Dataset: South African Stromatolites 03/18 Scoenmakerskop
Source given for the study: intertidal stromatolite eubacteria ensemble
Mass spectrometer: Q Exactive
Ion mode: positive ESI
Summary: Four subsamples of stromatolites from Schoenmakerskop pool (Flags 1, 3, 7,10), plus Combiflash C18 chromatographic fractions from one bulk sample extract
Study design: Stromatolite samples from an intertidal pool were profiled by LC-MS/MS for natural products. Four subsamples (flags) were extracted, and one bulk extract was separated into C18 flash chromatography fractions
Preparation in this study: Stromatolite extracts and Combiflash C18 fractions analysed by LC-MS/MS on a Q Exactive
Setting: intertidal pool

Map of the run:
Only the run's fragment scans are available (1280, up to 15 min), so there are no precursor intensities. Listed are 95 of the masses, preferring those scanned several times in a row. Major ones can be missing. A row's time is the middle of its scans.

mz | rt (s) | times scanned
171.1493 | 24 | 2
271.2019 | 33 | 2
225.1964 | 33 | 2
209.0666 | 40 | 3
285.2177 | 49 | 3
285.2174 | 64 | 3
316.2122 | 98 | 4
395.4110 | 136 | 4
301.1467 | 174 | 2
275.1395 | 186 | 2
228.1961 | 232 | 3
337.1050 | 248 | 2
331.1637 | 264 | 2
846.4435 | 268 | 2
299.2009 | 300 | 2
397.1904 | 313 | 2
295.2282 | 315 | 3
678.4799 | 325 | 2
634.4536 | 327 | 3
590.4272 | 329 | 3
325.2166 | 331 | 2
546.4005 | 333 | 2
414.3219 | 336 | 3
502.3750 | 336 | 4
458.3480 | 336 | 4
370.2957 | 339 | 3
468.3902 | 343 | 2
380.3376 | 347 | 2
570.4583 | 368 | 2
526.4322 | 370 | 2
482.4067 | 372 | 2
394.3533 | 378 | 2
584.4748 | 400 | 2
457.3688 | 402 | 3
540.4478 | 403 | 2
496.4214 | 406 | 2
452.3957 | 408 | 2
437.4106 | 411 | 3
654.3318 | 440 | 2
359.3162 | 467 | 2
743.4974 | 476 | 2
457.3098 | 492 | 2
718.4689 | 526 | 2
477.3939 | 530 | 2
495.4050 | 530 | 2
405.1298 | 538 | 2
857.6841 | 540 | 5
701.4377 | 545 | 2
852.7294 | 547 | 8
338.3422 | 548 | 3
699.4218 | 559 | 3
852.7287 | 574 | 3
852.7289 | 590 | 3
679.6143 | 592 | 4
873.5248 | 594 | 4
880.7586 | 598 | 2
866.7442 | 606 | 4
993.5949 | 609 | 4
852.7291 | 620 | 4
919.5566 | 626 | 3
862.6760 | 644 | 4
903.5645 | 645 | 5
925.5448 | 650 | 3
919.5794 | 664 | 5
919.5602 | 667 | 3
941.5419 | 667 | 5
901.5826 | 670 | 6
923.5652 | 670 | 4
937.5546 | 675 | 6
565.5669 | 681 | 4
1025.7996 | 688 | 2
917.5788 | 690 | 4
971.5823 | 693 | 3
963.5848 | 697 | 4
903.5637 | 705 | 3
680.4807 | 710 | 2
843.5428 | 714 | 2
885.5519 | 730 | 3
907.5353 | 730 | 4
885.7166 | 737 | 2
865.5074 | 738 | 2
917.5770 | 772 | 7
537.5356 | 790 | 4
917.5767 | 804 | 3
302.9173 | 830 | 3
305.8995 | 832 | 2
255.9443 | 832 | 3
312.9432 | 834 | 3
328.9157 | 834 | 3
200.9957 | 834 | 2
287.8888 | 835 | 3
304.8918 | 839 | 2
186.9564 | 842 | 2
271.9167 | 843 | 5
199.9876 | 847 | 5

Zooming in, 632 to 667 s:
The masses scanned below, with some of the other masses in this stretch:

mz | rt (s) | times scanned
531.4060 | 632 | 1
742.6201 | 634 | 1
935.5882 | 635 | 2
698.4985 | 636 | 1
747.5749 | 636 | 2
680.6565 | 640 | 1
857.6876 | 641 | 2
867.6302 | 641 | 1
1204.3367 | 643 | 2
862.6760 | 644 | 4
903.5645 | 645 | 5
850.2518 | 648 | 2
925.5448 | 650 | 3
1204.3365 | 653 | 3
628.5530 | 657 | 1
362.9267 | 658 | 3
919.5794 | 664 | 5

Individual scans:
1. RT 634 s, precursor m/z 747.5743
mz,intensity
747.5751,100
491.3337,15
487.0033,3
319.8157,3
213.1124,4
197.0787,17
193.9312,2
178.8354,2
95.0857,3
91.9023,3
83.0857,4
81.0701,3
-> Low-mass fragments fit 95.0857 C7H11+, 83.0857 C6H11+, 81.0701 C6H9+. Ranked ion formulas (unconfirmed): C43H80NaO8+, score 0.27.

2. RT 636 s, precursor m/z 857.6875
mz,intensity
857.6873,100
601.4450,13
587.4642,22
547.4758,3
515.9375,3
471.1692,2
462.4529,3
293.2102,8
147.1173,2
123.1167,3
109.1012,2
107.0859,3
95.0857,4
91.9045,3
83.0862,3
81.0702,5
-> Ion formula probably C51H94NaO8+.
Peak assignments:
- 857.6873 C51H94NaO8+ precursor
- 601.4450 C35H62NaO6+
- 587.4642 C35H64NaO5+
- 147.1173 C11H15+
- 123.1167 C9H15+
- 109.1012 C8H13+
- 107.0859 C8H11+
- 95.0857 C7H11+
- 83.0862 C6H11+
- 81.0702 C6H9+

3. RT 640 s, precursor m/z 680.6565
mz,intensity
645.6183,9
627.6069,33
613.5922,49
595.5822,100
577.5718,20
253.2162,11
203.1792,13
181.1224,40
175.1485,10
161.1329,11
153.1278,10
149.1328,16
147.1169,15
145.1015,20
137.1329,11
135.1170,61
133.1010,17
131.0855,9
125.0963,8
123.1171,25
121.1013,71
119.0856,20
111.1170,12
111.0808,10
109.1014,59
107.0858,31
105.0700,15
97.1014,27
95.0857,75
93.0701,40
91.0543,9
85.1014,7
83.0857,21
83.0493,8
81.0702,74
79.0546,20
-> The ion is C43H86NO4+.
Peak assignments:
- 645.6183 C43H81O3+ loss of H2O + NH3
- 627.6069 C43H79O2+ loss of 2 H2O + NH3
- 613.5922 C42H77O2+
- 595.5822 C42H75O+
- 577.5718 C42H73+
- 253.2162 C16H29O2+
- 203.1792 C15H23+
- 181.1224 C11H17O2+
- 175.1485 C13H19+
- 161.1329 C12H17+
- 153.1278 C10H17O+
- 149.1328 C11H17+
- 147.1169 C11H15+
- 145.1015 C11H13+
- 137.1329 C10H17+
- 135.1170 C10H15+
- 133.1010 C10H13+
- 131.0855 C10H11+
- 125.0963 C8H13O+
- 123.1171 C9H15+
- 121.1013 C9H13+
- 119.0856 C9H11+
- 111.1170 C8H15+
- 111.0808 C7H11O+
- 109.1014 C8H13+
- 107.0858 C8H11+
- 105.0700 C8H9+
- 97.1014 C7H13+
- 95.0857 C7H11+
- 93.0701 C7H9+
- 91.0543 C7H7+
- 85.1014 C6H13+
- 83.0857 C6H11+
- 83.0493 C5H7O+
- 81.0702 C6H9+
- 79.0546 C6H7+

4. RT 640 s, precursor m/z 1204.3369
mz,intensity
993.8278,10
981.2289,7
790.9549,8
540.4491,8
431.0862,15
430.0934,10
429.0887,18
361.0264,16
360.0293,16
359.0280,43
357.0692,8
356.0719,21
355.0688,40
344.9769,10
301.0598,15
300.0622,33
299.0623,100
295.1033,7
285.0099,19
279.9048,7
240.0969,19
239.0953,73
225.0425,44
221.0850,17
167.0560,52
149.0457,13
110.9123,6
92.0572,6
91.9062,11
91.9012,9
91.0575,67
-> Likely siloxane background ion.

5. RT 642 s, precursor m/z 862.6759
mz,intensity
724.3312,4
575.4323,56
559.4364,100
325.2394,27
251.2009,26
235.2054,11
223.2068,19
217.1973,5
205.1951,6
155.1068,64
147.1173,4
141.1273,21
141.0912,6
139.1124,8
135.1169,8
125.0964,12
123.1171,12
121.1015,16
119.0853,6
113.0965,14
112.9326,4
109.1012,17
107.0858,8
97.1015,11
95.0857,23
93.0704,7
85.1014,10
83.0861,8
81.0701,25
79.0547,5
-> Low-mass fragments fit 155.1068 C9H15O2+, 141.1273 C9H17O+, 141.0912 C8H13O2+, 139.1124 C9H15O+, 135.1169 C10H15+, 125.0964 C8H13O+, 123.1171 C9H15+, 121.1015 C9H13+, 119.0853 C9H11+, 113.0965 C7H13O+, 109.1012 C8H13+, 107.0858 C8H11+, 97.1015 C7H13+, 95.0857 C7H11+, 93.0704 C7H9+, 85.1014 C6H13+, 83.0861 C6H11+, 81.0701 C6H9+, 79.0547 C6H7+.

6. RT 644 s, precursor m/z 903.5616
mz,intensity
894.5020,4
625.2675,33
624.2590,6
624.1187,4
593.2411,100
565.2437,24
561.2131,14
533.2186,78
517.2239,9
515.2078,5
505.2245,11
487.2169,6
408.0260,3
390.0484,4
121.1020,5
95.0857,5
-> Ion formula probably C55H75N4O7+.
Peak assignments:
- 625.2675 C35H37N4O7+
- 593.2411 C34H33N4O6+
- 565.2437 C33H33N4O5+
- 561.2131 C33H29N4O5+
- 533.2186 C32H29N4O4+
- 505.2245 C31H29N4O3+
- 487.2169 C36H27N2+
- 121.1020 C9H13+
- 95.0857 C7H11+

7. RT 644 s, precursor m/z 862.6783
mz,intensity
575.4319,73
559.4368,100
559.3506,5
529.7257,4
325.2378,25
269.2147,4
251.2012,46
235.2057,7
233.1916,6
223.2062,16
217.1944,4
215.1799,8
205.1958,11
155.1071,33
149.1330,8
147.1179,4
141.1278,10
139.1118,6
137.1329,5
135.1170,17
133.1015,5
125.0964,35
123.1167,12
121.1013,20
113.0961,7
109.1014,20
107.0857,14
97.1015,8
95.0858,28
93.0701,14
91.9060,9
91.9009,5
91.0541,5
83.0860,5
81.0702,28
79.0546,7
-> Low-mass fragments fit 155.1071 C9H15O2+, 149.1330 C11H17+, 141.1278 C9H17O+, 139.1118 C9H15O+, 135.1170 C10H15+, 133.1015 C10H13+, 125.0964 C8H13O+, 123.1167 C9H15+, 121.1013 C9H13+, 113.0961 C7H13O+, 109.1014 C8H13+, 107.0857 C8H11+, 97.1015 C7H13+, 95.0858 C7H11+, 93.0701 C7H9+, 91.0541 C7H7+, 81.0702 C6H9+, 79.0546 C6H7+.

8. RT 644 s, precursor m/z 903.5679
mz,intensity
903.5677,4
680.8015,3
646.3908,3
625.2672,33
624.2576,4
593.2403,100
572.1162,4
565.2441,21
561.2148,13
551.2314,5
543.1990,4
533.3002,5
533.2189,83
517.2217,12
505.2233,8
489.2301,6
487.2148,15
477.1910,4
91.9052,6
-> Ion formula probably C55H75N4O7+.
Peak assignments:
- 903.5677 C55H75N4O7+ precursor
- 625.2672 C35H37N4O7+
- 593.2403 C34H33N4O6+
- 565.2441 C33H33N4O5+
- 561.2148 C33H29N4O5+
- 533.3002 C32H41N2O5+
- 533.2189 C32H29N4O4+
- 517.2217 C31H33O7+
- 489.2301 C31H29N4O2+

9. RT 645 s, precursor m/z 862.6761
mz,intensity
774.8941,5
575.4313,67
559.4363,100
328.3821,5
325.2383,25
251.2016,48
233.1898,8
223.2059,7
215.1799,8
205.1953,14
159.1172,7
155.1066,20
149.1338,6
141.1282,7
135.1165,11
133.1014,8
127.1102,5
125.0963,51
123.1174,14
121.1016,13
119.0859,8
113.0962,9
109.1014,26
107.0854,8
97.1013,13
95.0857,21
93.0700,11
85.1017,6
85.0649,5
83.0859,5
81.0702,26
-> Low-mass fragments fit 159.1172 C12H15+, 155.1066 C9H15O2+, 135.1165 C10H15+, 133.1014 C10H13+, 125.0963 C8H13O+, 123.1174 C9H15+, 121.1016 C9H13+, 119.0859 C9H11+, 113.0962 C7H13O+, 109.1014 C8H13+, 107.0854 C8H11+, 97.1013 C7H13+, 95.0857 C7H11+, 93.0700 C7H9+, 85.1017 C6H13+, 83.0859 C6H11+, 81.0702 C6H9+.

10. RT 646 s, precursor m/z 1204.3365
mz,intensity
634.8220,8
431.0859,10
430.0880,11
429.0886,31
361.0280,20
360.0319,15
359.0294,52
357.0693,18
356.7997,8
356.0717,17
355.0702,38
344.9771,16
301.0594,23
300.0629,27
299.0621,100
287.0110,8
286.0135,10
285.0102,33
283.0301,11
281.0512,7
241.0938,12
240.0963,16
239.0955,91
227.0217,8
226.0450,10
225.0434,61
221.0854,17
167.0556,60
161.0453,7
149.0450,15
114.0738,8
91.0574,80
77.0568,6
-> Likely siloxane background ion.

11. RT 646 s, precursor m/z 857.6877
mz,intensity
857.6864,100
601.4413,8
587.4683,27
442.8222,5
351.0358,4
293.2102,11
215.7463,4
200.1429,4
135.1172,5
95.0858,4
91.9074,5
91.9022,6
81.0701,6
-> Ion formula probably C51H94NaO8+. This scan alone may not settle the call.

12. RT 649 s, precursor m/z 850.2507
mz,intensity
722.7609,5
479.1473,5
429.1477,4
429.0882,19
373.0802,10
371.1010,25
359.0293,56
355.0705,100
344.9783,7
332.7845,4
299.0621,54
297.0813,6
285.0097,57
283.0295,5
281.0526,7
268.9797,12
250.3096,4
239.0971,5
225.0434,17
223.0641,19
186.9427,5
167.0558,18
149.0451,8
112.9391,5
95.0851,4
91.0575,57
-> Likely siloxane background ion.

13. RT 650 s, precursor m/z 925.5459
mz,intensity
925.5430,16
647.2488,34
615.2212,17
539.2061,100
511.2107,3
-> Ion C55H74N4NaO7+, likely [M+Na]+ of C55H74N4O7; structure open. Another ion of the same compound would help confirm this.
Peak assignments:
- 925.5430 C55H74N4NaO7+ precursor
- 615.2212 C34H32N4NaO6+

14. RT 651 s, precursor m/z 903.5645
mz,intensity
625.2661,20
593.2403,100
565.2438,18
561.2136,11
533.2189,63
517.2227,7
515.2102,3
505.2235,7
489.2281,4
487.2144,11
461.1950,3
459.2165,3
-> Elutes with scan 13, and together they fit one molecule, C55H74N4O7, as [M+Na]+ there and [M+H]+ here. That would make the ion C55H75N4O7+.
Peak assignments:
- 625.2661 C35H37N4O7+
- 593.2403 C34H33N4O6+
- 565.2438 C33H33N4O5+
- 561.2136 C33H29N4O5+
- 533.2189 C32H29N4O4+
- 487.2144 C31H27N4O2+

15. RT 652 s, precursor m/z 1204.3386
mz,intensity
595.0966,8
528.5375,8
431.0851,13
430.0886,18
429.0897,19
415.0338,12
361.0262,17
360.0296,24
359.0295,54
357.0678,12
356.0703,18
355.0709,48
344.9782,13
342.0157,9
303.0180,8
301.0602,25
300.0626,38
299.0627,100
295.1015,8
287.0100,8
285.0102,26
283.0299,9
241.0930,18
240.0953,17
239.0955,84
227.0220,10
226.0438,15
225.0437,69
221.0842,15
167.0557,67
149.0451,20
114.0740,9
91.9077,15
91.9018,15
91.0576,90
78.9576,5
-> Likely siloxane background ion.

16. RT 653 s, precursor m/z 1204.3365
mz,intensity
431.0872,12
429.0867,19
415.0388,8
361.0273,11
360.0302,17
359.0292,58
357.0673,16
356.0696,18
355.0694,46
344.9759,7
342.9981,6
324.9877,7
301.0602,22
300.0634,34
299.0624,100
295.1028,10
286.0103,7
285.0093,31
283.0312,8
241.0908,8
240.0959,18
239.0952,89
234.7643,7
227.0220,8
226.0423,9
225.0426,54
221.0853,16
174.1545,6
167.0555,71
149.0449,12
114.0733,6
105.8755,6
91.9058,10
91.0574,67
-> Likely siloxane background ion.

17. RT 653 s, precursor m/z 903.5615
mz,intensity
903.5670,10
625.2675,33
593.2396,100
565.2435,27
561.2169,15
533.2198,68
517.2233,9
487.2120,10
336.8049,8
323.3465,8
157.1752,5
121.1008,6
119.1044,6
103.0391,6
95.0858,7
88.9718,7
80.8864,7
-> Elutes with scan 13, and the two masses fit one molecule, C55H74N4O7, as [M+Na]+ there and [M+H]+ here. So this ion is probably C55H75N4O7+.
Peak assignments:
- 903.5670 C55H75N4O7+ precursor
- 625.2675 C35H37N4O7+
- 593.2396 C34H33N4O6+
- 565.2435 C33H33N4O5+
- 561.2169 C35H31NO6+•
- 533.2198 C32H29N4O4+
- 121.1008 C9H13+
- 103.0391 C4H7O3+
- 95.0858 C7H11+

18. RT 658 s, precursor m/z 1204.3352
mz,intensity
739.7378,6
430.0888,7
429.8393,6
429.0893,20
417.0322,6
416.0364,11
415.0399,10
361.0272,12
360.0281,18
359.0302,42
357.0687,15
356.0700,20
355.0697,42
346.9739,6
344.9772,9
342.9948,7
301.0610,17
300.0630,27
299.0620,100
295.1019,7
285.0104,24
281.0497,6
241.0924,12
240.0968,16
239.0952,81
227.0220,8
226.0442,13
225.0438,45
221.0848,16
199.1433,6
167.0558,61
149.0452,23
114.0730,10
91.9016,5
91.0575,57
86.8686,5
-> Likely siloxane background ion.

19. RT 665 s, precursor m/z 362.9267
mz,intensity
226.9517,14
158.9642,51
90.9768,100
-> Likely salt cluster ion.

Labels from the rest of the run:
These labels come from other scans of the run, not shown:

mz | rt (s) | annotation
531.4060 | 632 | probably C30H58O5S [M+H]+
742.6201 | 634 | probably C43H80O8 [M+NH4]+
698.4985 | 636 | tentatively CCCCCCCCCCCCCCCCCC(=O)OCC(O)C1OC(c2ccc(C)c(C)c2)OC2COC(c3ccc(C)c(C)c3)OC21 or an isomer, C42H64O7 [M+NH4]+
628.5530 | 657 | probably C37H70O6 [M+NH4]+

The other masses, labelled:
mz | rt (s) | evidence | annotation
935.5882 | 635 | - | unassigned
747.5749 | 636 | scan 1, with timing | probably [M+Na]+ of the molecule that gives 742.6201 (C43H80O8)
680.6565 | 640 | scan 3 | C43H86NO4+
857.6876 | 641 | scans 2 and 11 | tentatively C51H94NaO8+
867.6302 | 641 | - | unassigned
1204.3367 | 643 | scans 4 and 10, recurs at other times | probably a siloxane background ion (perhaps background, or a peak's tail)
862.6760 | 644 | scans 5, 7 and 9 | unassigned
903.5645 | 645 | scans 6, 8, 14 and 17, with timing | probably [M+H]+ of the molecule that gives 925.5448 (C55H74N4O7)
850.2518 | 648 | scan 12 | probably a siloxane background ion
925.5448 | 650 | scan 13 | probably C55H74N4O7 [M+Na]+
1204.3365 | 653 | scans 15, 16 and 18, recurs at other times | probably a siloxane background ion (perhaps background, or a peak's tail)
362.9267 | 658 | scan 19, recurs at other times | probably a salt cluster ion (perhaps background, or a peak's tail)
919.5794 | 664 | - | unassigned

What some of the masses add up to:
- At 634 s, 2 masses probably come from one molecule, C43H80O8: 742.6201 [M+NH4]+ and 747.5749 [M+Na]+.
- At 650 s, 2 masses probably come from one molecule, C55H74N4O7: 925.5448 [M+Na]+ and 903.5645 [M+H]+.